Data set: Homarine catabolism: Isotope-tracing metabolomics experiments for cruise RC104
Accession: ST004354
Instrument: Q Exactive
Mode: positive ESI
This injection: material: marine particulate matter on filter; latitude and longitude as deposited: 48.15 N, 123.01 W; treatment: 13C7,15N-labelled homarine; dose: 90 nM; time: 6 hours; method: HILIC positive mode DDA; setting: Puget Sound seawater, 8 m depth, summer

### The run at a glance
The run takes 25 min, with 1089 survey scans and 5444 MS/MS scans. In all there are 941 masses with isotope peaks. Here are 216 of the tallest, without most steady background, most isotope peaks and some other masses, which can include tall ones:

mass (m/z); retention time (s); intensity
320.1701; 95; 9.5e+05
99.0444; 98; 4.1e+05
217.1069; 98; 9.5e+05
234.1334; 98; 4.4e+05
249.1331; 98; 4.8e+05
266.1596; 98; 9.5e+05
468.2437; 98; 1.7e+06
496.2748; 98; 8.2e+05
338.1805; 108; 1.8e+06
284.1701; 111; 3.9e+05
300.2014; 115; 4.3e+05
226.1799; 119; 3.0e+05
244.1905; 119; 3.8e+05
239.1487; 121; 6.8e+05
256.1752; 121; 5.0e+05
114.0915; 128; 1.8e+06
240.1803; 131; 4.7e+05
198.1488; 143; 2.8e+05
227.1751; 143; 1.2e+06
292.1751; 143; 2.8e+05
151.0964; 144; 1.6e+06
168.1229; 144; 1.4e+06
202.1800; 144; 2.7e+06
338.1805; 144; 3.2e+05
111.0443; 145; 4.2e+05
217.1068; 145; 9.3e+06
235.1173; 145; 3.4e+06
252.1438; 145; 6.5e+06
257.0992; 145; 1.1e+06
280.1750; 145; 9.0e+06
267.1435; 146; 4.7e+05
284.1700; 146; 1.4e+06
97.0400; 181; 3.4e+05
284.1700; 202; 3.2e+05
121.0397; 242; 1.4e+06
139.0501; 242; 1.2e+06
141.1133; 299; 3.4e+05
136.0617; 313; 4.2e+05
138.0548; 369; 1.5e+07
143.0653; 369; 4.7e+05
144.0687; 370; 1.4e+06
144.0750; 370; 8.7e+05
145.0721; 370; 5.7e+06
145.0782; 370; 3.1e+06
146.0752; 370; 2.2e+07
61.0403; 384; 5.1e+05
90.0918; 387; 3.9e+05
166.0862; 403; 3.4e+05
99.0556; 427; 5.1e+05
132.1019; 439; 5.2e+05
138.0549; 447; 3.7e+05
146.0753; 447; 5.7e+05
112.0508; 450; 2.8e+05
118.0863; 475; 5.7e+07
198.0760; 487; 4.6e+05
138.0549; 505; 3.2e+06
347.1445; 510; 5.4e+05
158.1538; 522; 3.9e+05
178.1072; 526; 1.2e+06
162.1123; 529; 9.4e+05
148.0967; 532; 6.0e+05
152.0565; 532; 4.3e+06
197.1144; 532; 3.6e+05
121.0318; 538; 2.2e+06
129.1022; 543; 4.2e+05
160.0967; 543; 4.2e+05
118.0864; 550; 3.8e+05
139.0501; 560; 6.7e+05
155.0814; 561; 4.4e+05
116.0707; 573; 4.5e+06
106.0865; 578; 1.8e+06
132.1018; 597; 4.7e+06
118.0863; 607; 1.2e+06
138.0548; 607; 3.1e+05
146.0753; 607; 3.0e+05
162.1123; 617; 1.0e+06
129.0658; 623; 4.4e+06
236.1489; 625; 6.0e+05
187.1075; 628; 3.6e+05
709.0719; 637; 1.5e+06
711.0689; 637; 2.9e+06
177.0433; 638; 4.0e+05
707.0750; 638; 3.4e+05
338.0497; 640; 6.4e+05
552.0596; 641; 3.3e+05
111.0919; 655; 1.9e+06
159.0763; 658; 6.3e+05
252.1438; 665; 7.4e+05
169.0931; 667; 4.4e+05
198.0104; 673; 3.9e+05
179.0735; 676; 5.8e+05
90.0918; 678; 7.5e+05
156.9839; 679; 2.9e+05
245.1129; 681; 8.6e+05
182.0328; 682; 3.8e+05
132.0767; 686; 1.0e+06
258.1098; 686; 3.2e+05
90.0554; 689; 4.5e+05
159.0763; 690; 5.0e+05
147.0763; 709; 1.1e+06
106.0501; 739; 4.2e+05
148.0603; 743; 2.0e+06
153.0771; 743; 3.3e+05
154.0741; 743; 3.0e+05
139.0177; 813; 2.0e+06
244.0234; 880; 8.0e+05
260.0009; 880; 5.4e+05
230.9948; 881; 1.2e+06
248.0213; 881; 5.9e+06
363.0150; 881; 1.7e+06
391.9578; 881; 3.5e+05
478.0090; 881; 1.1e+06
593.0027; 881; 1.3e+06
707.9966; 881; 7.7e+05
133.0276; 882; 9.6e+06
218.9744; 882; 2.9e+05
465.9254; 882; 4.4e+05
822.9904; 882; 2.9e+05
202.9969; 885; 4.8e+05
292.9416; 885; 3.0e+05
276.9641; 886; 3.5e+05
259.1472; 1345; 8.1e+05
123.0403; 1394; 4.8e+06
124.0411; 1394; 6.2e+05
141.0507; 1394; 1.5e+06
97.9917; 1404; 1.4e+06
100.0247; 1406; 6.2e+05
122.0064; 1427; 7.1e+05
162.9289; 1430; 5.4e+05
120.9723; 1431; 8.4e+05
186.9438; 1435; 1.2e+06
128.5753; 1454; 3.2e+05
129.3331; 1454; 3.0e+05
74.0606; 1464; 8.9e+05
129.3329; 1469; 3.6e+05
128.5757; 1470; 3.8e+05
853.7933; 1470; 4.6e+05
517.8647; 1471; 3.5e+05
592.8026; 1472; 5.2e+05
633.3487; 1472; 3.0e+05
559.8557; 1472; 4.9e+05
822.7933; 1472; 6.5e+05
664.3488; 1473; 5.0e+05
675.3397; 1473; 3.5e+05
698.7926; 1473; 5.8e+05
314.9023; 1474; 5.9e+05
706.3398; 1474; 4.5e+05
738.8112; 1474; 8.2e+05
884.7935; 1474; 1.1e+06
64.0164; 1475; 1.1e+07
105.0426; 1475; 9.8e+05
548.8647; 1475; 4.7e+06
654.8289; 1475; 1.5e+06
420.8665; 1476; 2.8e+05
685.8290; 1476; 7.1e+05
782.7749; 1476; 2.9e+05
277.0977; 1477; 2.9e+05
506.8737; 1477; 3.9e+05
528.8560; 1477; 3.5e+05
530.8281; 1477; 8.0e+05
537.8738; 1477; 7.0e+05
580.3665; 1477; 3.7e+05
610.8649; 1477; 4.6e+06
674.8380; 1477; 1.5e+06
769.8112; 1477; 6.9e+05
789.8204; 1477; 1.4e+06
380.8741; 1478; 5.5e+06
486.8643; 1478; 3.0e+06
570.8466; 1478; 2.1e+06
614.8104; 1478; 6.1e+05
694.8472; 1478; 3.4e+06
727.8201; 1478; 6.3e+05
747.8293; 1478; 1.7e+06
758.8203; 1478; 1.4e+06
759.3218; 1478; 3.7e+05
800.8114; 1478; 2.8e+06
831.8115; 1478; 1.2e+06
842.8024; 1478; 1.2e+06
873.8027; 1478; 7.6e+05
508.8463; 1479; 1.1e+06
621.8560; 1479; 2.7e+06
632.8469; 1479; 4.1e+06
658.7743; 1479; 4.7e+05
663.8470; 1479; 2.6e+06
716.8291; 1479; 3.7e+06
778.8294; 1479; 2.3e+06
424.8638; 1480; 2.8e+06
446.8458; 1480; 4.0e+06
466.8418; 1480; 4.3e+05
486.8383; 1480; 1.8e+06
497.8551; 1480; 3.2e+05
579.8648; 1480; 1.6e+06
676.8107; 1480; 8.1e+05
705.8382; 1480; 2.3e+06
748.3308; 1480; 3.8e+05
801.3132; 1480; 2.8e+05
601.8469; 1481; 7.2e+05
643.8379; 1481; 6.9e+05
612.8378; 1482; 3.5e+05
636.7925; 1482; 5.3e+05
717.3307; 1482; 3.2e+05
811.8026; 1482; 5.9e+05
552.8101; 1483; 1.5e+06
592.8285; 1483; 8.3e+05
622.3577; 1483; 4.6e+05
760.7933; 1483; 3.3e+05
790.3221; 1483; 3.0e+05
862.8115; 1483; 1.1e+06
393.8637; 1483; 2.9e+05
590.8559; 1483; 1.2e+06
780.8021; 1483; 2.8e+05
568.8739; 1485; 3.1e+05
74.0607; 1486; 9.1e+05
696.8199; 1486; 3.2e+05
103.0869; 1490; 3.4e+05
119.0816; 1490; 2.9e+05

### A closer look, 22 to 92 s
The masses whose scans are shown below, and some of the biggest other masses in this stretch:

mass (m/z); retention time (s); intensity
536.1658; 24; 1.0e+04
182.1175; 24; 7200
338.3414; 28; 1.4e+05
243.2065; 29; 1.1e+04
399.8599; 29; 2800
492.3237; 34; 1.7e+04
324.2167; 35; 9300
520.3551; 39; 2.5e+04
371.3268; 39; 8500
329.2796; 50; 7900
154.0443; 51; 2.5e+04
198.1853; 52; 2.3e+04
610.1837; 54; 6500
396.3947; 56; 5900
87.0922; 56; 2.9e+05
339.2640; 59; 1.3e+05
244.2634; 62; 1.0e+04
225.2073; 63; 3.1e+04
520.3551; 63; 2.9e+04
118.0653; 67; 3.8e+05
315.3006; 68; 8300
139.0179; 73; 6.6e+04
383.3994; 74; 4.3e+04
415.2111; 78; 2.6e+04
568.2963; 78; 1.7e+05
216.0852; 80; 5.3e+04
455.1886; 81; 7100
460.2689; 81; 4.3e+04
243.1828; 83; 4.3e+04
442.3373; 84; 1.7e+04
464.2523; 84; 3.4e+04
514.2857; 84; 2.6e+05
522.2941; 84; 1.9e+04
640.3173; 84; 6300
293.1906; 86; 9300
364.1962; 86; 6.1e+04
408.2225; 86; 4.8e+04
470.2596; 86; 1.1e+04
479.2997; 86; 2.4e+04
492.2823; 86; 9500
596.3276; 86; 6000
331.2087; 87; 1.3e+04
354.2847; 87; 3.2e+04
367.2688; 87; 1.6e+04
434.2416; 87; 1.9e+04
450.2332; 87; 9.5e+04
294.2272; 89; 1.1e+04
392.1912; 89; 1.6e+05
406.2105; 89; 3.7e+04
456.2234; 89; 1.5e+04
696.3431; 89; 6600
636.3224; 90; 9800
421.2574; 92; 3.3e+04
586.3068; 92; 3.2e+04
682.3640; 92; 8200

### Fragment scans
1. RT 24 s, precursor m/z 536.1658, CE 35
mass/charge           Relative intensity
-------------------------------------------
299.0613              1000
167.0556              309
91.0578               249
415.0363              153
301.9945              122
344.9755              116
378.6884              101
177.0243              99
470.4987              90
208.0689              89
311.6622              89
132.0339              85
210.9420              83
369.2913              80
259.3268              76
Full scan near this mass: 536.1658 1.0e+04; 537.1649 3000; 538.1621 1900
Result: Likely siloxane background ion.

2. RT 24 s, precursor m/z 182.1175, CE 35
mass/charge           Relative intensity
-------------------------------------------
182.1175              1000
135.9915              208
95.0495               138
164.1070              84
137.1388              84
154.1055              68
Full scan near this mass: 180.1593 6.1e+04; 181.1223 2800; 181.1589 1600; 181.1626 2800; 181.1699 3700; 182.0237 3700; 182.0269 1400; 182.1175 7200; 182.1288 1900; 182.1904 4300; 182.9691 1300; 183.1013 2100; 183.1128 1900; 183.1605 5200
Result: C10H16NO2+; most likely C10H15NO2 as [M+H]+. No structure assigned. The spectrum may be mixed.

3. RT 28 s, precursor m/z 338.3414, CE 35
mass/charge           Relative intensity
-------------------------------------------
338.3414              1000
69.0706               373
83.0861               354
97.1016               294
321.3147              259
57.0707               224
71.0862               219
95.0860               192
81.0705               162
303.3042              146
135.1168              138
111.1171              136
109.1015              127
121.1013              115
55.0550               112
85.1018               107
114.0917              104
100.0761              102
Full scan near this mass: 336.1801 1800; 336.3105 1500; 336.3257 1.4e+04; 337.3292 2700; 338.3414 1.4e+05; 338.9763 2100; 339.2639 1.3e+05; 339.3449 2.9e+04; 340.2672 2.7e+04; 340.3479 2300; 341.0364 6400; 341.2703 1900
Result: C22H44NO+; most likely C22H43NO as [M+H]+. No structure assigned.
Annotated peaks:
  338.3414 precursor
  135.1168 C10H15+
  121.1013 C9H13+
  114.0917 C6H12NO+
  111.1171 C8H15+
  109.1015 C8H13+
  100.0761 C5H10NO+
  97.1016 C7H13+
  95.0860 C7H11+
  85.1018 C6H13+
  83.0861 C6H11+
  81.0705 C6H9+
  71.0862 C5H11+
  69.0706 C5H9+
  57.0707 C4H9+
  55.0550 C4H7+

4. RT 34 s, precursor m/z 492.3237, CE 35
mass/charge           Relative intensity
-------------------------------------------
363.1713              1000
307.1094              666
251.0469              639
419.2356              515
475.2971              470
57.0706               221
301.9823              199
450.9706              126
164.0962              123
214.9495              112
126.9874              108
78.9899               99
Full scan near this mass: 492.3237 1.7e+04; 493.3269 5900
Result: The ion is C28H47NO4P+.
Annotated peaks:
  475.2971 C28H44O4P+ loss of NH3
  419.2356 C24H36O4P+ loss of C4H11N
  307.1094 C16H20O4P+
  251.0469 C12H12O4P+
  57.0706 C4H9+

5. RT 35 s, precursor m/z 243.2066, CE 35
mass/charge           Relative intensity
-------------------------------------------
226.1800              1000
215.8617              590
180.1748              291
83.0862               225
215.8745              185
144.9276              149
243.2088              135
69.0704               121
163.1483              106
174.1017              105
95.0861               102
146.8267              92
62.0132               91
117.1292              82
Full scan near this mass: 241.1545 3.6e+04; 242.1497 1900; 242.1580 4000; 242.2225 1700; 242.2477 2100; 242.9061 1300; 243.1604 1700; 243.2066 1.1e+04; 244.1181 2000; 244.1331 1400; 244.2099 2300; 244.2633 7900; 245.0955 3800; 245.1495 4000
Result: Ion formula probably C13H27N2O2+.
Annotated peaks:
  243.2088 precursor
  226.1800 C13H24NO2+ loss of NH3
  180.1748 C12H22N+ loss of CH5NO2
  163.1483 C12H19+
  95.0861 C7H11+
  83.0862 C6H11+
  69.0704 C5H9+

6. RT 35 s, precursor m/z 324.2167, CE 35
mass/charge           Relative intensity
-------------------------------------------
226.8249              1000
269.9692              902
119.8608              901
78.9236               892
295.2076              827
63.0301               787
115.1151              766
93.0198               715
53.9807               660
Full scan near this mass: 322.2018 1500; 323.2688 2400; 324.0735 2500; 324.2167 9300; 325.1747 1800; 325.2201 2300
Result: Ion formula probably C18H30NO4+.

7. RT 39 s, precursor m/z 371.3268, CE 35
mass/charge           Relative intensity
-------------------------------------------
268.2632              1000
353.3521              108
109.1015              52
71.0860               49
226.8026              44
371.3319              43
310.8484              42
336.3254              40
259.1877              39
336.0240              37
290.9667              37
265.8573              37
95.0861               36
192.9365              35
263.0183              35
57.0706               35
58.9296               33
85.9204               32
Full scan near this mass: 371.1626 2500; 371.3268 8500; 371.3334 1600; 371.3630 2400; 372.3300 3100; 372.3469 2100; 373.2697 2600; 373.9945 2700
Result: The ion is C21H43N2O3+. A better scan would help confirm this.
Annotated peaks:
  371.3319 precursor
  268.2632 C17H34NO+
  109.1015 C8H13+
  71.0860 C5H11+

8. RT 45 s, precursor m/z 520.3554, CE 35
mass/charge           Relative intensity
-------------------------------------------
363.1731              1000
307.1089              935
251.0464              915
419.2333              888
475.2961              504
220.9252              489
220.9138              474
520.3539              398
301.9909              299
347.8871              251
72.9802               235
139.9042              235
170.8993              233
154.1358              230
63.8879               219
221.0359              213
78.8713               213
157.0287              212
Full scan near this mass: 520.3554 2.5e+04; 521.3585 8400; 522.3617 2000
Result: Ion formula probably C30H51NO4P+. A better scan would help confirm this.

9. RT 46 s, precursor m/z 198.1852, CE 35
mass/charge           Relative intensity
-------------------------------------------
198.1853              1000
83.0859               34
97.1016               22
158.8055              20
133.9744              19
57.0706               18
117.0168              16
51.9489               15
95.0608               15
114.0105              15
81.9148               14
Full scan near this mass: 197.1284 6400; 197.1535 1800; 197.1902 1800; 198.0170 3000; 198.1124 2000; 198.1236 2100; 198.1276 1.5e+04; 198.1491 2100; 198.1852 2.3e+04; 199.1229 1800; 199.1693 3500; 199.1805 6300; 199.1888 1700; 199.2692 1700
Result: Ion formula probably C12H24NO+. The spectrum may be mixed.

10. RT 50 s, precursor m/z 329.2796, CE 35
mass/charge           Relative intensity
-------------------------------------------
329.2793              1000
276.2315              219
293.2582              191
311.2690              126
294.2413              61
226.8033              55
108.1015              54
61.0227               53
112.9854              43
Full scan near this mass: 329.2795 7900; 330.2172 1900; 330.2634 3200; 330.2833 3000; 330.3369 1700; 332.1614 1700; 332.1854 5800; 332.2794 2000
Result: The ion is C18H37N2O3+.

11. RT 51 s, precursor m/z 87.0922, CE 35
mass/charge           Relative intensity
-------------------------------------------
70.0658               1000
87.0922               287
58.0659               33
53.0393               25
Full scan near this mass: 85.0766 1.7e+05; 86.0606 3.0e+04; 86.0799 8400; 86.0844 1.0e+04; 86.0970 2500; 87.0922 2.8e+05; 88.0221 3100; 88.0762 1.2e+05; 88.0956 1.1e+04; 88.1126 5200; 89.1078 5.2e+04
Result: C4H11N2+; most likely C4H10N2 as [M+H]+. No structure assigned.
Candidates for C4H10N2 [M+H]+, with the chance of each:
  2-methylprop-1-ene-1,1-diamine, CC(C)=C(N)N: 0.11
  1-imino-2-methylpropan-2-amine, CC(C)(N)C=N: 0.04
  but-3-ene-1,1-diamine, C=CCC(N)N: 0.04
  2-(methylideneamino)propan-2-amine, C=NC(C)(C)N: 0.04
  pyrrolidin-3-amine, NC1CCNC1: 0.03
  not listed: 0.74
Annotated peaks:
  87.0922 precursor
  70.0658 C4H8N+ loss of NH3

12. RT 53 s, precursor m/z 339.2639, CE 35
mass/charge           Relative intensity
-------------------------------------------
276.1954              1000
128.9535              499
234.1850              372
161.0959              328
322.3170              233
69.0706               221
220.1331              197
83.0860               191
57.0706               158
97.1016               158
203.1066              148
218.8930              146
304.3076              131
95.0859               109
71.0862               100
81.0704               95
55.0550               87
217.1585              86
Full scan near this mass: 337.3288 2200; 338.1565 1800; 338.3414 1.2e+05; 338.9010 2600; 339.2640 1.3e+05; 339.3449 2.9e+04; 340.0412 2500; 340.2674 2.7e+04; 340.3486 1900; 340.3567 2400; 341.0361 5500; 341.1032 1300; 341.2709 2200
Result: By mass alone: 97.1016 C7H13+, 95.0859 C7H11+, 83.0860 C6H11+, 81.0704 C6H9+.

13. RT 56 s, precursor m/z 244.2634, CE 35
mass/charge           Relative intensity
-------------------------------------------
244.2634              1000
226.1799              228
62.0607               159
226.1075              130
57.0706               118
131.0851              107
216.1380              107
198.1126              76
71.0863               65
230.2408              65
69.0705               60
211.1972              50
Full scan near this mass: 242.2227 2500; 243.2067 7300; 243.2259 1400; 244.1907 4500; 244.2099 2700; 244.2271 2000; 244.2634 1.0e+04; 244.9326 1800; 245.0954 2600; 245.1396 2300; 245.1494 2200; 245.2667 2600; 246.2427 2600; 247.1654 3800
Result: C15H34NO+; most likely C15H33NO as [M+H]+. No structure assigned.

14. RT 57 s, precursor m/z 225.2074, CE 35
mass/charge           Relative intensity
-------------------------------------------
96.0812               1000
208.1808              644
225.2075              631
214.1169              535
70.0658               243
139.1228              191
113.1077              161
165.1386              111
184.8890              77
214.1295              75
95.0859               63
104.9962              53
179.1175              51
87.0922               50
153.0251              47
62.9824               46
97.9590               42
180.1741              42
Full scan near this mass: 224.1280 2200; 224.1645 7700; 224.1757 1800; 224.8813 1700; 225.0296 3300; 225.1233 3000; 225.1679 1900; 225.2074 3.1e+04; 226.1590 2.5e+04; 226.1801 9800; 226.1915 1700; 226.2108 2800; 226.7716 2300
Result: C12H25N4+; most likely C12H24N4 as [M+H]+. No structure assigned.
Candidates for C12H24N4 [M+H]+, with the chance of each:
  CC1CC2NC(C)NC3NC(C)CC(N1)C23: 0.13
  5,12-dimethyl-1,4,8,11-tetrazacyclotetradeca-4,11-diene, CC1=NCCNCCC(C)=NCCNCC1: 0.10
  CC1CC2NC(C)CC3NC(C)CC(N1)N32: 0.04
  not listed: 0.73
Annotated peaks:
  225.2075 precursor
  208.1808 C12H22N3+ loss of NH3
  165.1386 C10H17N2+ loss of C2H8N2
  139.1228 C8H15N2+ loss of C4H10N2
  113.1077 C6H13N2+
  96.0812 C6H10N+
  95.0859 C7H11+
  87.0922 C4H11N2+
  70.0658 C4H8N+

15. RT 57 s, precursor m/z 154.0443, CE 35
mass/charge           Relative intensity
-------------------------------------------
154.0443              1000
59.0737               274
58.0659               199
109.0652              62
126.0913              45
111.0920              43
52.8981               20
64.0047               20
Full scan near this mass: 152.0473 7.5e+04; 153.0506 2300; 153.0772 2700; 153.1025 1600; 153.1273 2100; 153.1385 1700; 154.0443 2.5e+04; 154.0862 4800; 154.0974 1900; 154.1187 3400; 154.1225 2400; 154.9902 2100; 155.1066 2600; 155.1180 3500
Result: By mass alone: 109.0652 C7H9O+.

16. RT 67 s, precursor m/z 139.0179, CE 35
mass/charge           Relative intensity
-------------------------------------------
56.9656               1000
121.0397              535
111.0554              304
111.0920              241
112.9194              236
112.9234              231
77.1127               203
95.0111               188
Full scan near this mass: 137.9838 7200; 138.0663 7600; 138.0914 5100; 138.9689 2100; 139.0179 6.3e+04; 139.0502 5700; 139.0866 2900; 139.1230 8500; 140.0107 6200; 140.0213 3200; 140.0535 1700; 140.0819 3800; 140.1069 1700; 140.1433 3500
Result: No confident match or formula.

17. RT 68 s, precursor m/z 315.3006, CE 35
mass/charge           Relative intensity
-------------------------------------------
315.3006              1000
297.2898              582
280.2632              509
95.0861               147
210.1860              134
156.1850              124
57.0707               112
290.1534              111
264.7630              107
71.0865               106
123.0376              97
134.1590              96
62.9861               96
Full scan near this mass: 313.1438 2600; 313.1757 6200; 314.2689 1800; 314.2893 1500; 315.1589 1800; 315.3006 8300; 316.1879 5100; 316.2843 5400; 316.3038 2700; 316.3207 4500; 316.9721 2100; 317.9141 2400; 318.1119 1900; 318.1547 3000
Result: Ion formula probably C18H39N2O2+. A better scan would help confirm this.

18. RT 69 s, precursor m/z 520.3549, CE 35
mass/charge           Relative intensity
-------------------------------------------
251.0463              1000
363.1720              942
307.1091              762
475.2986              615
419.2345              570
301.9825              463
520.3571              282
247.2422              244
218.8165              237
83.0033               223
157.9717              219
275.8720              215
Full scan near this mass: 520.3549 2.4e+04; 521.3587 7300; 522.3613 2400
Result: Ion formula probably C30H51NO4P+.
Annotated peaks:
  520.3571 precursor
  475.2986 C28H44O4P+ loss of C2H7N
  419.2345 C24H36O4P+
  363.1720 C20H28O4P+
  307.1091 C16H20O4P+
  247.2422 C18H31+

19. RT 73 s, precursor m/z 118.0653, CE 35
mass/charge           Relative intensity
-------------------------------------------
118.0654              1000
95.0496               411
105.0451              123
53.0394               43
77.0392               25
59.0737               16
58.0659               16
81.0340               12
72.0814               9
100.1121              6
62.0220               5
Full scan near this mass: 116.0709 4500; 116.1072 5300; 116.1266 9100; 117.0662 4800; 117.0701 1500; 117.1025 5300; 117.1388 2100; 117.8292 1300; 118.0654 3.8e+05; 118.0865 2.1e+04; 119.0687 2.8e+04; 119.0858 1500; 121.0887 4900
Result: Ion formula probably C8H8N+.

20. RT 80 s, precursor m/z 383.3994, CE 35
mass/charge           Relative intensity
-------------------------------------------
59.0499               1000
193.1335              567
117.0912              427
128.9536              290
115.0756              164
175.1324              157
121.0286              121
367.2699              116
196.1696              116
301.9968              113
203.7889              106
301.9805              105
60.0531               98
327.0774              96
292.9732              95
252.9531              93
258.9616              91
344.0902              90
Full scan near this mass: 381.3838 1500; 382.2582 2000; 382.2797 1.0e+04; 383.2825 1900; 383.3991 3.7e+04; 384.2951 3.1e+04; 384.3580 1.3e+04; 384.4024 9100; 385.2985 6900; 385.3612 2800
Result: By mass alone: 117.0912 C6H13O2+, 115.0756 C6H11O2+.

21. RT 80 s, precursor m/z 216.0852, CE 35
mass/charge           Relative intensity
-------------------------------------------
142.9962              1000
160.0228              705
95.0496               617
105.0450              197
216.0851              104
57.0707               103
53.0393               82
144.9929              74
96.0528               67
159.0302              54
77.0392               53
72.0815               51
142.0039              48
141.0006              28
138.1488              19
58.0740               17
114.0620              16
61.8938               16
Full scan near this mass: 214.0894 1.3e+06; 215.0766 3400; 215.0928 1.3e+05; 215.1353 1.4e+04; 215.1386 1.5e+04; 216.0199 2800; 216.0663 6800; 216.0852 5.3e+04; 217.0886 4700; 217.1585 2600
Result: Losses from the precursor: C4H8 to 160.0228. By mass alone: 105.0450 C6H5N2+, 95.0496 C6H7O+, 77.0392 C6H5+.

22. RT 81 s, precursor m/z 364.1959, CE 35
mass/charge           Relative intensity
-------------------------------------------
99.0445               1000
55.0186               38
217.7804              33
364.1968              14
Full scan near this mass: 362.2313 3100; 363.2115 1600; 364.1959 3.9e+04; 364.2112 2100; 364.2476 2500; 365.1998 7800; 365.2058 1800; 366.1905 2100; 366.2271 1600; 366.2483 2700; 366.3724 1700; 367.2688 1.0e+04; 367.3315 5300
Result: Likely C=CC(=O)OCCOCCOCCOCCOCCOC(=O)C=C (C16H26O8, [M+NH4]+).
Candidates for C16H26O8 [M+NH4]+, with the chance of each:
  C=CC(=O)OCCOCCOCCOCCOCCOC(=O)C=C: 0.70
  not listed: 0.30
Annotated peaks:
  364.1968 precursor
  99.0445 C5H7O2+ from *CCOC(=O)C=C

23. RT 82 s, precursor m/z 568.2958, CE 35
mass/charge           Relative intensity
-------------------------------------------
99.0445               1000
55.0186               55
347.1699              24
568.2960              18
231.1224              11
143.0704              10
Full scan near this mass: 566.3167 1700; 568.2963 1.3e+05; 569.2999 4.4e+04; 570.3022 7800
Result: C25H46NO13+; most likely C25H42O13 as [M+NH4]+. No structure assigned.
Annotated peaks:
  568.2960 precursor
  99.0445 C5H7O2+
  55.0186 C3H3O+

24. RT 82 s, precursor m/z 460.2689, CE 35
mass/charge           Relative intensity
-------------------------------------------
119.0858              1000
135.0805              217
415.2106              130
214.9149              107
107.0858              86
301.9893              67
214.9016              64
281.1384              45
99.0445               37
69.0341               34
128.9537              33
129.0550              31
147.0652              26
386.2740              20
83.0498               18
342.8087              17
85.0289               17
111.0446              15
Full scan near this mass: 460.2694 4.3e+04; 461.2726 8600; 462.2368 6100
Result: Ion formula probably C26H38NO6+. A better scan would help confirm this.
Annotated peaks:
  281.1384 C15H21O5+
  135.0805 C9H11O+
  119.0858 C9H11+
  107.0858 C8H11+

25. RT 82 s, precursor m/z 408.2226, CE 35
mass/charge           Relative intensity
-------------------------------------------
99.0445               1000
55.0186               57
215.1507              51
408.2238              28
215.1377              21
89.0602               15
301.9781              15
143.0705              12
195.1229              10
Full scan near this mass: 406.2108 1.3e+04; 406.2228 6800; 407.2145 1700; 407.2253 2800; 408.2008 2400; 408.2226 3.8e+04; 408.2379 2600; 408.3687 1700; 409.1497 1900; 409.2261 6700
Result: Tentatively C=CC(=O)OCCOCCOCCOCCOCCOCCOC(=O)C=C (C18H30O9, [M+NH4]+).
Candidates for C18H30O9 [M+NH4]+, with the chance of each:
  C=CC(=O)OCCOCCOCCOCCOCCOCCOC(=O)C=C: 0.63
  C=CC(=O)OC(C)OCCOCCOCCOCCOC(C)OC(=O)C=C: 0.05
  not listed: 0.32
Annotated peaks:
  408.2238 precursor
  99.0445 C5H7O2+
  55.0186 C3H3O+

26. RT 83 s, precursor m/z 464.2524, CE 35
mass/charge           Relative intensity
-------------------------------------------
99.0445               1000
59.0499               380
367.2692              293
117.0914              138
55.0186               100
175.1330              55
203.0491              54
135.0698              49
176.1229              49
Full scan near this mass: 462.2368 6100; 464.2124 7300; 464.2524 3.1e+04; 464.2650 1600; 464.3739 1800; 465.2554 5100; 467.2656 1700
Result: By mass alone: 117.0914 C6H13O2+, 99.0445 C5H7O2+.

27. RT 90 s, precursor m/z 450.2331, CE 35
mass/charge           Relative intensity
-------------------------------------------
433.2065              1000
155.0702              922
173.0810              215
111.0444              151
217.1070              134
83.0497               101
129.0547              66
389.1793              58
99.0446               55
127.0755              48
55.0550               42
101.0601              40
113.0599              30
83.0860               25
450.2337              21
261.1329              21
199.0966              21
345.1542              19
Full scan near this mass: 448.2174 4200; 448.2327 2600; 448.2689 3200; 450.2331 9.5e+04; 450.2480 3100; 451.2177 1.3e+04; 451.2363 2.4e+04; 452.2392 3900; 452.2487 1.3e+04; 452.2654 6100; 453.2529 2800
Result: The ion is C20H36NO10+.
Annotated peaks:
  450.2337 precursor
  217.1070 C10H17O5+
  173.0810 C8H13O4+
  155.0702 C8H11O3+
  129.0547 C6H9O3+
  127.0755 C7H11O2+
  111.0444 C6H7O2+
  99.0446 C5H7O2+
  83.0497 C5H7O+
  55.0550 C4H7+

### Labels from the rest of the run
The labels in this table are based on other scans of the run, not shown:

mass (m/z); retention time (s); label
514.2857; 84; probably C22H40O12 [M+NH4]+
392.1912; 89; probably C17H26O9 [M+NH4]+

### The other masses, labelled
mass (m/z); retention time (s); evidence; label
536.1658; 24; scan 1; probably a siloxane background ion
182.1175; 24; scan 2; probably C10H15NO2 [M+H]+ (the spectrum may be mixed)
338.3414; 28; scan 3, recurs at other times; probably C22H43NO [M+H]+ (perhaps background, or a peak's tail)
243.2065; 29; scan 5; tentatively C13H27N2O2+
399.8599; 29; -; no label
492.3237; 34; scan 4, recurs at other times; C28H47NO4P+ (perhaps background, or a peak's tail)
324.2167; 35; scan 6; tentatively C18H30NO4+
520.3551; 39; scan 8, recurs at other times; tentatively C30H51NO4P+ (perhaps background, or a peak's tail)
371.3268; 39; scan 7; probably C21H43N2O3+
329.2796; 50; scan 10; probably C18H37N2O3+
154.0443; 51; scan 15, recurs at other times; no label (perhaps background, or a peak's tail)
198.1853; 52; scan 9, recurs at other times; tentatively C12H24NO+ (the spectrum may be mixed) (perhaps background, or a peak's tail)
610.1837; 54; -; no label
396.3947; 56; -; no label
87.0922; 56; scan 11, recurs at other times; probably C4H10N2 [M+H]+ (perhaps background, or a peak's tail)
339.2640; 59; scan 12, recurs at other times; no label (perhaps background, or a peak's tail)
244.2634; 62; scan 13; probably C15H33NO [M+H]+
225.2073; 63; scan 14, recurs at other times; probably C12H24N4 [M+H]+ (perhaps background, or a peak's tail)
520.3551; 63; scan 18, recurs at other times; tentatively C30H51NO4P+ (perhaps background, or a peak's tail)
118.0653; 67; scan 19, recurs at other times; tentatively C8H8N+ (perhaps background, or a peak's tail)
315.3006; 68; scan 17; tentatively C18H39N2O2+
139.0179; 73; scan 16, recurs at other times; no label (perhaps background, or a peak's tail)
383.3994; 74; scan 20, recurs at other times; no label (perhaps background, or a peak's tail)
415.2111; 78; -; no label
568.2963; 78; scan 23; probably C25H42O13 [M+NH4]+
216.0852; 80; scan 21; no label
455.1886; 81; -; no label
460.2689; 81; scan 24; tentatively C26H38NO6+
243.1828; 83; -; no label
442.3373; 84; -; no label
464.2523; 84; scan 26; no label
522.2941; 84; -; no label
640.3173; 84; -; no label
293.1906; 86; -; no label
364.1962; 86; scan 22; likely C=CC(=O)OCCOCCOCCOCCOCCOC(=O)C=C, C16H26O8 [M+NH4]+, usually a lab contaminant
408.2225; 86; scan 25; tentatively C=CC(=O)OCCOCCOCCOCCOCCOCCOC(=O)C=C, C18H30O9 [M+NH4]+, usually a lab contaminant
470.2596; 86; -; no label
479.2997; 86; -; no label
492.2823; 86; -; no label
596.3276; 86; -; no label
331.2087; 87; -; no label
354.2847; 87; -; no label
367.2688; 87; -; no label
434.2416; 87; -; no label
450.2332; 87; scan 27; C20H36NO10+
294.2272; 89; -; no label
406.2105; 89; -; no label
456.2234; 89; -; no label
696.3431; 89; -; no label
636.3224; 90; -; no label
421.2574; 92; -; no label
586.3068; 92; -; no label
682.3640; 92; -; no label